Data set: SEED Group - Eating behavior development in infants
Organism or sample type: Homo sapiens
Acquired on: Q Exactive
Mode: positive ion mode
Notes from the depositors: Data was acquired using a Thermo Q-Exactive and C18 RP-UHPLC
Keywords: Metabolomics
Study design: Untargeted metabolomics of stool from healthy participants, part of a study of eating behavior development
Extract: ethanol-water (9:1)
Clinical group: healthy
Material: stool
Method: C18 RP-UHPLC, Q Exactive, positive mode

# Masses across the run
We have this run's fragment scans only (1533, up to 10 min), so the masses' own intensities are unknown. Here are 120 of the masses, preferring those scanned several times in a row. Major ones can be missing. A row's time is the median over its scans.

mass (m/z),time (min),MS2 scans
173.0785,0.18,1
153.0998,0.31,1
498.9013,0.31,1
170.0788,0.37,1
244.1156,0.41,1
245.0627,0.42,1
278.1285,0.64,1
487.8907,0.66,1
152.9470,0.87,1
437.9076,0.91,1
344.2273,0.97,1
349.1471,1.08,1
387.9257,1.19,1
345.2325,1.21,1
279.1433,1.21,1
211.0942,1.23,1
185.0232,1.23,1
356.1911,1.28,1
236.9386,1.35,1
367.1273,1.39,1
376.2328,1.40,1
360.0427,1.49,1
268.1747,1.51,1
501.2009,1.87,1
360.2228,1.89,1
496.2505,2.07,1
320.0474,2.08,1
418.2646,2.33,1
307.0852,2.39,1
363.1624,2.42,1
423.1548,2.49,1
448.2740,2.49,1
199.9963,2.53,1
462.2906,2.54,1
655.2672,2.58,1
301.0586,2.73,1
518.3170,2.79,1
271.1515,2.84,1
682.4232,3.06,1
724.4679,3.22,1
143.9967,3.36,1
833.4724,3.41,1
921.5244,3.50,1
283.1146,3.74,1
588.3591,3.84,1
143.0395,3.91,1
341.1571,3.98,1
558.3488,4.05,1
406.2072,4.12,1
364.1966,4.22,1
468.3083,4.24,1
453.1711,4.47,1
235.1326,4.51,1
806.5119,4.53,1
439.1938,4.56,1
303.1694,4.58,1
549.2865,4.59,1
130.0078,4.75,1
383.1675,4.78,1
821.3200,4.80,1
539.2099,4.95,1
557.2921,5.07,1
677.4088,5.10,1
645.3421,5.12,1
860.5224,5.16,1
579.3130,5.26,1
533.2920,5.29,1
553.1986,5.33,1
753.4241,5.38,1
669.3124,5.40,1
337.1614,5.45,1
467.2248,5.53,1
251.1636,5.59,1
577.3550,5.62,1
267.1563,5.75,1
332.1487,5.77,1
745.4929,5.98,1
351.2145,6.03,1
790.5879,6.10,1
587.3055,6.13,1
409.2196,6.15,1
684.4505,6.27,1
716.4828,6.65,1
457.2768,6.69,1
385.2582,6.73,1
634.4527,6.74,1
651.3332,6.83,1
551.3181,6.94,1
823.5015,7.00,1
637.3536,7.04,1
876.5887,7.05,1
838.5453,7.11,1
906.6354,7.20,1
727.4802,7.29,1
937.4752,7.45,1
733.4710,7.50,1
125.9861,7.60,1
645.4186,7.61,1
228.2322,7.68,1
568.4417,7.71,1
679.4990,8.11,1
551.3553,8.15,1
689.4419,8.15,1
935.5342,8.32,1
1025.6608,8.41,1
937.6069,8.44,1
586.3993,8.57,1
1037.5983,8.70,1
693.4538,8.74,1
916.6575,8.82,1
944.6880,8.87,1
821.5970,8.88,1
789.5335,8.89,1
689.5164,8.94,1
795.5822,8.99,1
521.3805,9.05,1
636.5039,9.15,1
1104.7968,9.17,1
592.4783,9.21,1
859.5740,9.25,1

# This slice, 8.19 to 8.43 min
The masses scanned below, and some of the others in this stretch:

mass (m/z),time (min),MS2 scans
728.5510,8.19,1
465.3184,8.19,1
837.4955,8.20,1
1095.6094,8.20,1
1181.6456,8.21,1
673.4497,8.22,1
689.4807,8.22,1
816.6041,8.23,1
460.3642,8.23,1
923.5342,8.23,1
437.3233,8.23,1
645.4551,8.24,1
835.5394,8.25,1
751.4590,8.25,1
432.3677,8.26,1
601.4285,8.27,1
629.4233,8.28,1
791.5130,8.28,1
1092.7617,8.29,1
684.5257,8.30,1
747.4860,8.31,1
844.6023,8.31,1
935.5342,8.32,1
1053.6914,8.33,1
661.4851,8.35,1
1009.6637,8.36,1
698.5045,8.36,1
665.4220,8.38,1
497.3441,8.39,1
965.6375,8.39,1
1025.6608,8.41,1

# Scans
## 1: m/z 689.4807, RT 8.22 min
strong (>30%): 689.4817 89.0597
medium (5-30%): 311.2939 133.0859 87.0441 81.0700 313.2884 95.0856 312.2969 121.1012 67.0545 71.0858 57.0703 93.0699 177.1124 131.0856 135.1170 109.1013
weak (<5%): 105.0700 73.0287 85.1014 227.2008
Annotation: Fragments with one fitting formula: 135.1170 C10H15+, 131.0856 C10H11+, 121.1012 C9H13+, 109.1013 C8H13+, 105.0700 C8H9+, 95.0856 C7H11+, 93.0699 C7H9+, 89.0597 C4H9O2+, 87.0441 C4H7O2+, 85.1014 C6H13+, 81.0700 C6H9+, 73.0287 C3H5O2+, 71.0858 C5H11+, 67.0545 C5H7+, 57.0703 C4H9+. Commonly read as 89.0597 (polyethylene glycol unit), though other structures fit. Ranked ion formulas (unconfirmed): C37H69O11+, score 0.22.

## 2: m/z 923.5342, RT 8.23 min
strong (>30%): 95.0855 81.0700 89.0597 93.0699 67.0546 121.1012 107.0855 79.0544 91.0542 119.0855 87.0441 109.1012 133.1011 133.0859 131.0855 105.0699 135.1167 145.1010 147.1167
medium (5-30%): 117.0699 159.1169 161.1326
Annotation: Fragments with one fitting formula: 161.1326 C12H17+, 159.1169 C12H15+, 147.1167 C11H15+, 145.1010 C11H13+, 135.1167 C10H15+, 131.0855 C10H11+, 121.1012 C9H13+, 119.0855 C9H11+, 117.0699 C9H9+, 109.1012 C8H13+, 107.0855 C8H11+, 105.0699 C8H9+, 95.0855 C7H11+, 93.0699 C7H9+, 91.0542 C7H7+, 89.0597 C4H9O2+, 87.0441 C4H7O2+, 81.0700 C6H9+, 79.0544 C6H7+, 67.0546 C5H7+. Commonly read as 91.0542 (benzyl or tropylium), 89.0597 (polyethylene glycol unit), though other structures fit.

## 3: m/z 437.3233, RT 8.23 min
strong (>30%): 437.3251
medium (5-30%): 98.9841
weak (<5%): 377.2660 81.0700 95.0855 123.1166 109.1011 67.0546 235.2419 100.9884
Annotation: Tentatively 2-[2-(2-hydroxyethoxy)ethoxy]ethyl (Z)-octadec-9-enoate, CCCCCCCCC=CCCCCCCCC(=O)OCCOCCOCCO or a related isomer (C24H46O5, [M+Na]+). This ion alone may not settle the call.
Assigned peaks: m/z 67.0546 C5H7+; m/z 81.0700 C6H9+; m/z 95.0855 C7H11+; m/z 109.1011 C8H13+; m/z 123.1166 C9H15+; m/z 235.2419 C17H31+; m/z 377.2660 C21H38NaO4+ (C3H8O lost); m/z 437.3251 precursor

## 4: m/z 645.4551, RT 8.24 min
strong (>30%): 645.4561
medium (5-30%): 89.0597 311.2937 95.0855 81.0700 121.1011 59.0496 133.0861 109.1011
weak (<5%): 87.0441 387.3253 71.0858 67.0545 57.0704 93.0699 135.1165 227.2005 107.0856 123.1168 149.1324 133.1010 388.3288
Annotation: Likely formula C33H66O10 ([M+Na]+, ion C33H66NaO10+). This ion alone may not settle the call.
Assigned peaks: m/z 57.0704 C4H9+; m/z 59.0496 C3H7O+; m/z 67.0545 C5H7+; m/z 71.0858 C5H11+; m/z 81.0700 C6H9+; m/z 87.0441 C4H7O2+; m/z 89.0597 C4H9O2+; m/z 93.0699 C7H9+; m/z 95.0855 C7H11+; m/z 107.0856 C8H11+; m/z 109.1011 C8H13+; m/z 121.1011 C9H13+; m/z 123.1168 C9H15+; m/z 135.1165 C10H15+; m/z 149.1324 C11H17+; m/z 227.2005 C14H27O2+; m/z 311.2937 C20H39O2+; m/z 645.4561 precursor

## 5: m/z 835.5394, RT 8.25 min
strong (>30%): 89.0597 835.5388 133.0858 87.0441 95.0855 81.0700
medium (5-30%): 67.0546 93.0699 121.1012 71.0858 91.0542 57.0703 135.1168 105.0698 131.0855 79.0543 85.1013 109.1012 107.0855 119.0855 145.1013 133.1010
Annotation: Fragments with one fitting formula: 145.1013 C11H13+, 135.1168 C10H15+, 131.0855 C10H11+, 121.1012 C9H13+, 119.0855 C9H11+, 109.1012 C8H13+, 107.0855 C8H11+, 105.0698 C8H9+, 95.0855 C7H11+, 93.0699 C7H9+, 91.0542 C7H7+, 89.0597 C4H9O2+, 87.0441 C4H7O2+, 85.1013 C6H13+, 81.0700 C6H9+, 79.0543 C6H7+, 71.0858 C5H11+, 67.0546 C5H7+, 57.0703 C4H9+. Commonly read as 91.0542 (benzyl or tropylium), 89.0597 (polyethylene glycol unit), though other structures fit.

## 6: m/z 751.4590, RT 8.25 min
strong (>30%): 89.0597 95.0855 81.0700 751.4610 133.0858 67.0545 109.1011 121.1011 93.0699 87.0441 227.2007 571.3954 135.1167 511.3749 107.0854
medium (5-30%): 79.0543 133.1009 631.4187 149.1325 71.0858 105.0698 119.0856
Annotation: Ion formula probably C41H67O12+. This scan alone may not settle the call.
Assigned peaks: m/z 67.0545 C5H7+; m/z 71.0858 C5H11+; m/z 79.0543 C6H7+; m/z 81.0700 C6H9+; m/z 87.0441 C4H7O2+; m/z 93.0699 C7H9+; m/z 95.0855 C7H11+; m/z 105.0698 C8H9+; m/z 107.0854 C8H11+; m/z 109.1011 C8H13+; m/z 119.0856 C9H11+; m/z 121.1011 C9H13+; m/z 135.1167 C10H15+; m/z 149.1325 C11H17+; m/z 227.2007 C14H27O2+; m/z 631.4187 C37H59O8+; m/z 751.4610 precursor

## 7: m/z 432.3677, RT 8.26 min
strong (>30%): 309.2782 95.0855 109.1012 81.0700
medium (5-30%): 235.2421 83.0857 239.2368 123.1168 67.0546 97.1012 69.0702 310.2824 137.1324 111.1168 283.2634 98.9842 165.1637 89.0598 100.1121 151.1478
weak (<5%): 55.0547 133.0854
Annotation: Appears at about the same time as scan 3, and together they fit one molecule, C24H46O5, as [M+Na]+ there and [M+NH4]+ here. The ion is then C24H50NO5+.
Assigned peaks: m/z 55.0547 C4H7+; m/z 67.0546 C5H7+; m/z 69.0702 C5H9+; m/z 81.0700 C6H9+; m/z 83.0857 C6H11+; m/z 95.0855 C7H11+; m/z 97.1012 C7H13+; m/z 109.1012 C8H13+; m/z 111.1168 C8H15+; m/z 123.1168 C9H15+; m/z 137.1324 C10H17+; m/z 151.1478 C11H19+; m/z 165.1637 C12H21+; m/z 235.2421 C17H31+; m/z 239.2368 C16H31O+; m/z 283.2634 C18H35O2+

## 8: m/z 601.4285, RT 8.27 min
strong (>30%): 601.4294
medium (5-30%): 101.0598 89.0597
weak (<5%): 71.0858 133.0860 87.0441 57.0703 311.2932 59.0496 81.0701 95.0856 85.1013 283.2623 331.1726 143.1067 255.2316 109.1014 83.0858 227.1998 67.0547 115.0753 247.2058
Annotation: Ion formula probably C31H62NaO9+.
Assigned peaks: m/z 57.0703 C4H9+; m/z 59.0496 C3H7O+; m/z 67.0547 C5H7+; m/z 71.0858 C5H11+; m/z 81.0701 C6H9+; m/z 83.0858 C6H11+; m/z 85.1013 C6H13+; m/z 87.0441 C4H7O2+; m/z 95.0856 C7H11+; m/z 101.0598 C5H9O2+; m/z 109.1014 C8H13+; m/z 115.0753 C6H11O2+; m/z 143.1067 C8H15O2+; m/z 227.1998 C14H27O2+; m/z 247.2058 C17H27O+; m/z 255.2316 C16H31O2+; m/z 283.2623 C18H35O2+; m/z 331.1726 C14H28NaO7+; m/z 601.4294 precursor

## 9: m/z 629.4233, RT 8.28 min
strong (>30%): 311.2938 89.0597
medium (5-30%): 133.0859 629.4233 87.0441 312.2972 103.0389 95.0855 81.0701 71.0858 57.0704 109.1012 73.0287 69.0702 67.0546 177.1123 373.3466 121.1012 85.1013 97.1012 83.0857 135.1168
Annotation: Fragments with one fitting formula: 135.1168 C10H15+, 121.1012 C9H13+, 109.1012 C8H13+, 103.0389 C4H7O3+, 97.1012 C7H13+, 95.0855 C7H11+, 89.0597 C4H9O2+, 87.0441 C4H7O2+, 85.1013 C6H13+, 83.0857 C6H11+, 81.0701 C6H9+, 73.0287 C3H5O2+, 71.0858 C5H11+, 69.0702 C5H9+, 67.0546 C5H7+, 57.0704 C4H9+. Commonly read as 89.0597 (polyethylene glycol unit), though other structures fit. Ranked ion formulas (unconfirmed): C34H61O10+, score 0.18.

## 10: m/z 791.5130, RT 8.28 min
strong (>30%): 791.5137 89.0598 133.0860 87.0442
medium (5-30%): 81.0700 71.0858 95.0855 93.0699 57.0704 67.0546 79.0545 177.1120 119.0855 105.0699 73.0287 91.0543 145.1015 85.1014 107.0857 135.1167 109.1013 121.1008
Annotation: Fragments with one fitting formula: 145.1015 C11H13+, 135.1167 C10H15+, 121.1008 C9H13+, 119.0855 C9H11+, 109.1013 C8H13+, 107.0857 C8H11+, 105.0699 C8H9+, 95.0855 C7H11+, 93.0699 C7H9+, 91.0543 C7H7+, 89.0598 C4H9O2+, 87.0442 C4H7O2+, 85.1014 C6H13+, 81.0700 C6H9+, 79.0545 C6H7+, 73.0287 C3H5O2+, 71.0858 C5H11+, 67.0546 C5H7+, 57.0704 C4H9+. Commonly read as 91.0543 (benzyl or tropylium), 89.0598 (polyethylene glycol unit), though other structures fit.

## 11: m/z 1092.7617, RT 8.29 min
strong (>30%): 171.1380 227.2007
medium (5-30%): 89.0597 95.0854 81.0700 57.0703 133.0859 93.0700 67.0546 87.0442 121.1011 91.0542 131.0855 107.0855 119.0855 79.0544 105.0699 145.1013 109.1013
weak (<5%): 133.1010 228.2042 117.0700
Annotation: Ion formula probably C54H110NO20+.
Chance of each structure for C54H106O20 [M+NH4]+: CCCCCCCCCCCC(=O)OCCOCCOCCOCCOCCOCCOCCOCCOCCOCCOCCOCCOCCOCCOCCOCCOCCOC(=O)CCCCCCC (in silico): 0.14; CCCCCCCCCCCC(=O)OCCOCCOCCOCCOCCOCCOCCOCCOCCOCCOCCOCCOCCOCCOCCOCCOCCOC(=O)C(CC)CCCC (in silico): 0.03; not listed: 0.83
Assigned peaks: m/z 57.0703 C4H9+; m/z 67.0546 C5H7+; m/z 79.0544 C6H7+; m/z 81.0700 C6H9+; m/z 87.0442 C4H7O2+; m/z 89.0597 C4H9O2+; m/z 91.0542 C7H7+; m/z 93.0700 C7H9+; m/z 95.0854 C7H11+; m/z 105.0699 C8H9+; m/z 107.0855 C8H11+; m/z 109.1013 C8H13+; m/z 117.0700 C9H9+; m/z 119.0855 C9H11+; m/z 121.1011 C9H13+; m/z 131.0855 C10H11+; m/z 145.1013 C11H13+; m/z 171.1380 C10H19O2+; m/z 227.2007 C14H27O2+

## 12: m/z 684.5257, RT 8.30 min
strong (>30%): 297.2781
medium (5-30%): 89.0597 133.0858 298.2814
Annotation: Fragments with one fitting formula: 89.0597 C4H9O2+. Commonly read as 89.0597 (polyethylene glycol unit), though other structures fit. Ranked ion formulas (unconfirmed): C35H74NO11+, score 0.36.

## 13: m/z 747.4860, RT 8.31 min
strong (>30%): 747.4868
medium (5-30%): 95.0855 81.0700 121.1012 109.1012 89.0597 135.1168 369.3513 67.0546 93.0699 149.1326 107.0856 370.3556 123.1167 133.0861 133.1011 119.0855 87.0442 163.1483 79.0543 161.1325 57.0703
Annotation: Fragments with one fitting formula: 163.1483 C12H19+, 161.1325 C12H17+, 149.1326 C11H17+, 135.1168 C10H15+, 123.1167 C9H15+, 121.1012 C9H13+, 119.0855 C9H11+, 109.1012 C8H13+, 107.0856 C8H11+, 95.0855 C7H11+, 93.0699 C7H9+, 89.0597 C4H9O2+, 87.0442 C4H7O2+, 81.0700 C6H9+, 79.0543 C6H7+, 67.0546 C5H7+, 57.0703 C4H9+. Commonly read as 89.0597 (polyethylene glycol unit), though other structures fit. Ranked ion formulas (unconfirmed): C39H71O13+, score 0.08; C37H72NaO13+, score 0.08.

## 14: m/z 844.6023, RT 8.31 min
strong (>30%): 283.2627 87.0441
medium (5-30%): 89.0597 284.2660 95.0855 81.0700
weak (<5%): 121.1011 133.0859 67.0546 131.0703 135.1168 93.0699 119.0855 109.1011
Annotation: [M+NH4]+ of C42H82O15; probably CCCCCCCCCCCCCCCC(=O)OCCOCCOCCOCCOCCOCCOCCOCCOCCOCCOCCOCCOC(C)=O or a near isomer.
Assigned peaks: m/z 81.0700 C6H9+; m/z 87.0441 C4H7O2+; m/z 89.0597 C4H9O2+; m/z 95.0855 C7H11+; m/z 121.1011 C9H13+; m/z 283.2627 C18H35O2+

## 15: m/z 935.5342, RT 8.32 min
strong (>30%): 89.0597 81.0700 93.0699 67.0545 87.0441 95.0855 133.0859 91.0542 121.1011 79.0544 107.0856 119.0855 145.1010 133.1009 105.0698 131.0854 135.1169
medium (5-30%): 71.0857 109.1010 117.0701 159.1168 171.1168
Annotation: Fragments with one fitting formula: 171.1168 C13H15+, 159.1168 C12H15+, 145.1010 C11H13+, 135.1169 C10H15+, 131.0854 C10H11+, 121.1011 C9H13+, 119.0855 C9H11+, 117.0701 C9H9+, 109.1010 C8H13+, 107.0856 C8H11+, 105.0698 C8H9+, 95.0855 C7H11+, 93.0699 C7H9+, 91.0542 C7H7+, 89.0597 C4H9O2+, 87.0441 C4H7O2+, 81.0700 C6H9+, 79.0544 C6H7+, 71.0857 C5H11+, 67.0545 C5H7+. Commonly read as 91.0542 (benzyl or tropylium), 89.0597 (polyethylene glycol unit), though other structures fit.

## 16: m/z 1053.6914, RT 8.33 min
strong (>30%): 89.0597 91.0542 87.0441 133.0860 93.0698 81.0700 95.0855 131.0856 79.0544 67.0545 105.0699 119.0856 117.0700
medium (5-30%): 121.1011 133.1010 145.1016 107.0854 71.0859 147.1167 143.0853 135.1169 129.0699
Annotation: Ion formula probably C52H102NaO19+. This ion alone may not settle the call.
Assigned peaks: m/z 67.0545 C5H7+; m/z 71.0859 C5H11+; m/z 79.0544 C6H7+; m/z 81.0700 C6H9+; m/z 87.0441 C4H7O2+; m/z 89.0597 C4H9O2+; m/z 91.0542 C7H7+; m/z 93.0698 C7H9+; m/z 95.0855 C7H11+; m/z 105.0699 C8H9+; m/z 107.0854 C8H11+; m/z 117.0700 C9H9+; m/z 119.0856 C9H11+; m/z 121.1011 C9H13+; m/z 129.0699 C10H9+; m/z 131.0856 C10H11+; m/z 135.1169 C10H15+; m/z 143.0853 C11H11+; m/z 145.1016 C11H13+; m/z 147.1167 C11H15+

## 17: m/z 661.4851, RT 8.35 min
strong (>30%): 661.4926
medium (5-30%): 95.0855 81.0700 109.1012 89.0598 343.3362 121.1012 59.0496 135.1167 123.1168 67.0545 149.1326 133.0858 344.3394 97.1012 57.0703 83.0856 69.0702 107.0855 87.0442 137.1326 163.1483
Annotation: Fragments with one fitting formula: 163.1483 C12H19+, 149.1326 C11H17+, 137.1326 C10H17+, 135.1167 C10H15+, 123.1168 C9H15+, 121.1012 C9H13+, 109.1012 C8H13+, 107.0855 C8H11+, 97.1012 C7H13+, 95.0855 C7H11+, 89.0598 C4H9O2+, 87.0442 C4H7O2+, 83.0856 C6H11+, 81.0700 C6H9+, 69.0702 C5H9+, 67.0545 C5H7+, 59.0496 C3H7O+, 57.0703 C4H9+. Commonly read as 89.0598 (polyethylene glycol unit), though other structures fit.

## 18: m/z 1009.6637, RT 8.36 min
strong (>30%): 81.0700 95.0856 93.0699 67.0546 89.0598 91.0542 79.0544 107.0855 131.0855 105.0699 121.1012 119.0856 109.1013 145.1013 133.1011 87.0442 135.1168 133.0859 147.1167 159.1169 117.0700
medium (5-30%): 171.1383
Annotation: Fragments with one fitting formula: 171.1383 C10H19O2+, 159.1169 C12H15+, 147.1167 C11H15+, 145.1013 C11H13+, 135.1168 C10H15+, 131.0855 C10H11+, 121.1012 C9H13+, 119.0856 C9H11+, 117.0700 C9H9+, 109.1013 C8H13+, 107.0855 C8H11+, 105.0699 C8H9+, 95.0856 C7H11+, 93.0699 C7H9+, 91.0542 C7H7+, 89.0598 C4H9O2+, 87.0442 C4H7O2+, 81.0700 C6H9+, 79.0544 C6H7+, 67.0546 C5H7+. Commonly read as 91.0542 (benzyl or tropylium), 89.0598 (polyethylene glycol unit), though other structures fit.

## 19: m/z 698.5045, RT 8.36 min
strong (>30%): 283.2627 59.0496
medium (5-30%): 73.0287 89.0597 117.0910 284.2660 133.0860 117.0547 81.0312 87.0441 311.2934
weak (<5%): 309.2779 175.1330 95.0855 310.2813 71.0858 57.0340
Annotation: Tentatively CCCCCCCCCCCCCCCC(=O)OCCOCCOCCOCCOCCOCCOCCOCCOCCC(=O)O or a related isomer (C35H68O12, [M+NH4]+). Class: Carboxylic acids and derivatives.
Chance of each structure for C35H68O12 [M+NH4]+: CCCCCCCCCCCCCCCC(=O)OCCOCCOCCOCCOCCOCCOCCOCCOCCC(=O)O: 0.26; CCCCCCCCCCCCCCCC(=O)OCCOCCOCCOCCOCCOCCOCCOCCOCC(=O)OC: 0.11; not listed: 0.63
Assigned peaks: m/z 59.0496 C3H7O+; m/z 73.0287 C3H5O2+; m/z 87.0441 C4H7O2+; m/z 89.0597 C4H9O2+; m/z 117.0547 C5H9O3+; m/z 117.0910 C6H13O2+; m/z 283.2627 C18H35O2+; m/z 311.2934 C20H39O2+

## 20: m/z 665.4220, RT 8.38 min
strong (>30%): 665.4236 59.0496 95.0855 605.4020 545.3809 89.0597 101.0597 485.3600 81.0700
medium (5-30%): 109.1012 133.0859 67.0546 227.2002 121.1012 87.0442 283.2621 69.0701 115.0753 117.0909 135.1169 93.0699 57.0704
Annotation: Ion formula probably C35H62NaO10+.
Assigned peaks: m/z 57.0704 C4H9+; m/z 59.0496 C3H7O+; m/z 67.0546 C5H7+; m/z 69.0701 C5H9+; m/z 81.0700 C6H9+; m/z 87.0442 C4H7O2+; m/z 93.0699 C7H9+; m/z 95.0855 C7H11+; m/z 101.0597 C5H9O2+; m/z 109.1012 C8H13+; m/z 115.0753 C6H11O2+; m/z 117.0909 C6H13O2+; m/z 121.1012 C9H13+; m/z 135.1169 C10H15+; m/z 227.2002 C14H27O2+; m/z 283.2621 C18H35O2+; m/z 485.3600 C29H50NaO4+; m/z 545.3809 C31H54NaO6+; m/z 605.4020 C33H58NaO8+ (C2H4O2 lost); m/z 665.4236 precursor

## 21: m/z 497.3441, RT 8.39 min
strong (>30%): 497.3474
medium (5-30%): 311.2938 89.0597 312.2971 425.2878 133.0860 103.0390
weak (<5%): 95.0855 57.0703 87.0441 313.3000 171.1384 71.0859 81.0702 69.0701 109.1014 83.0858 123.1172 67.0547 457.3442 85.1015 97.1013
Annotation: Likely formula C26H50O7 ([M+Na]+, ion C26H50NaO7+).
Assigned peaks: m/z 57.0703 C4H9+; m/z 67.0547 C5H7+; m/z 69.0701 C5H9+; m/z 71.0859 C5H11+; m/z 81.0702 C6H9+; m/z 83.0858 C6H11+; m/z 85.1015 C6H13+; m/z 87.0441 C4H7O2+; m/z 95.0855 C7H11+; m/z 97.1013 C7H13+; m/z 103.0390 C4H7O3+; m/z 109.1014 C8H13+; m/z 123.1172 C9H15+; m/z 171.1384 C10H19O2+; m/z 311.2938 C20H39O2+; m/z 425.2878 C22H42NaO6+ (C4H8O lost); m/z 497.3474 precursor

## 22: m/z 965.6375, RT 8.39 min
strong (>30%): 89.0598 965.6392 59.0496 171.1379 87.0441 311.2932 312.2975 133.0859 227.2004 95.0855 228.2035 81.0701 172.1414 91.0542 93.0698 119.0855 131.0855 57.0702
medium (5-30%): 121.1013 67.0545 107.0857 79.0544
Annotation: Fragments with one fitting formula: 171.1379 C10H19O2+, 131.0855 C10H11+, 121.1013 C9H13+, 119.0855 C9H11+, 107.0857 C8H11+, 95.0855 C7H11+, 93.0698 C7H9+, 91.0542 C7H7+, 89.0598 C4H9O2+, 87.0441 C4H7O2+, 81.0701 C6H9+, 79.0544 C6H7+, 67.0545 C5H7+, 59.0496 C3H7O+, 57.0702 C4H9+. Commonly read as 91.0542 (benzyl or tropylium), 89.0598 (polyethylene glycol unit), though other structures fit.

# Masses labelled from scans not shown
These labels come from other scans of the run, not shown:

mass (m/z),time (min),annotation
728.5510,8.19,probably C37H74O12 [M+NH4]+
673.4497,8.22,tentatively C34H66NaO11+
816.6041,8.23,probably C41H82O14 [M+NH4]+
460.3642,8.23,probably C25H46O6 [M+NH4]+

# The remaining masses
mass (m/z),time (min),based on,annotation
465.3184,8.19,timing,probably [M+Na]+ of the molecule that gives 460.3642 (C25H46O6)
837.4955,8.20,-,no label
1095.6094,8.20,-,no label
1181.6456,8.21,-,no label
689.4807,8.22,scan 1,no label
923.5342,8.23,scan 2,no label
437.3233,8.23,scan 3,"tentatively 2-[2-(2-hydroxyethoxy)ethoxy]ethyl (Z)-octadec-9-enoate or an isomer, C24H46O5 [M+Na]+, usually a lab contaminant"
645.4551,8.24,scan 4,probably C33H66O10 [M+Na]+
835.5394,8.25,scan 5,no label
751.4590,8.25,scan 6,tentatively C41H67O12+
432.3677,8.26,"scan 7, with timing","probably [M+NH4]+ of the molecule that gives 437.3233 (C24H46O5), usually a lab contaminant"
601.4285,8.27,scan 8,tentatively C31H62NaO9+
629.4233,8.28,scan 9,no label
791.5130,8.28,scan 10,no label
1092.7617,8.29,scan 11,tentatively C54H110NO20+
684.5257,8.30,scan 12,no label
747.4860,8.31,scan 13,no label
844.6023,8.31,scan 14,"likely CCCCCCCCCCCCCCCC(=O)OCCOCCOCCOCCOCCOCCOCCOCCOCCOCCOCCOCCOC(C)=O or an isomer, C42H82O15 [M+NH4]+, usually a lab contaminant"
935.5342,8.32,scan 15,no label
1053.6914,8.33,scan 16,tentatively C52H102NaO19+
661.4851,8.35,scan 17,no label
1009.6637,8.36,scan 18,no label
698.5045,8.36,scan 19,"tentatively CCCCCCCCCCCCCCCC(=O)OCCOCCOCCOCCOCCOCCOCCOCCOCCC(=O)O or an isomer, C35H68O12 [M+NH4]+, usually a lab contaminant"
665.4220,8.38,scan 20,tentatively C35H62NaO10+
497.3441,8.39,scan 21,probably C26H50O7 [M+Na]+
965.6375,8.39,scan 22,no label
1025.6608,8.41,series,"likely an ethoxylated polymer, in a series 44.026 Da apart in neutral mass"

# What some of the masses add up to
- At 8.23 min, 2 masses probably come from one molecule, C25H46O6: 460.3642 [M+NH4]+ and 465.3184 [M+Na]+.
- At 8.23 min, 2 masses probably come from one molecule, tentatively 2-[2-(2-hydroxyethoxy)ethoxy]ethyl (Z)-octadec-9-enoate or an isomer (C24H46O5), usually a lab contaminant: 437.3233 [M+Na]+ and 432.3677 [M+NH4]+.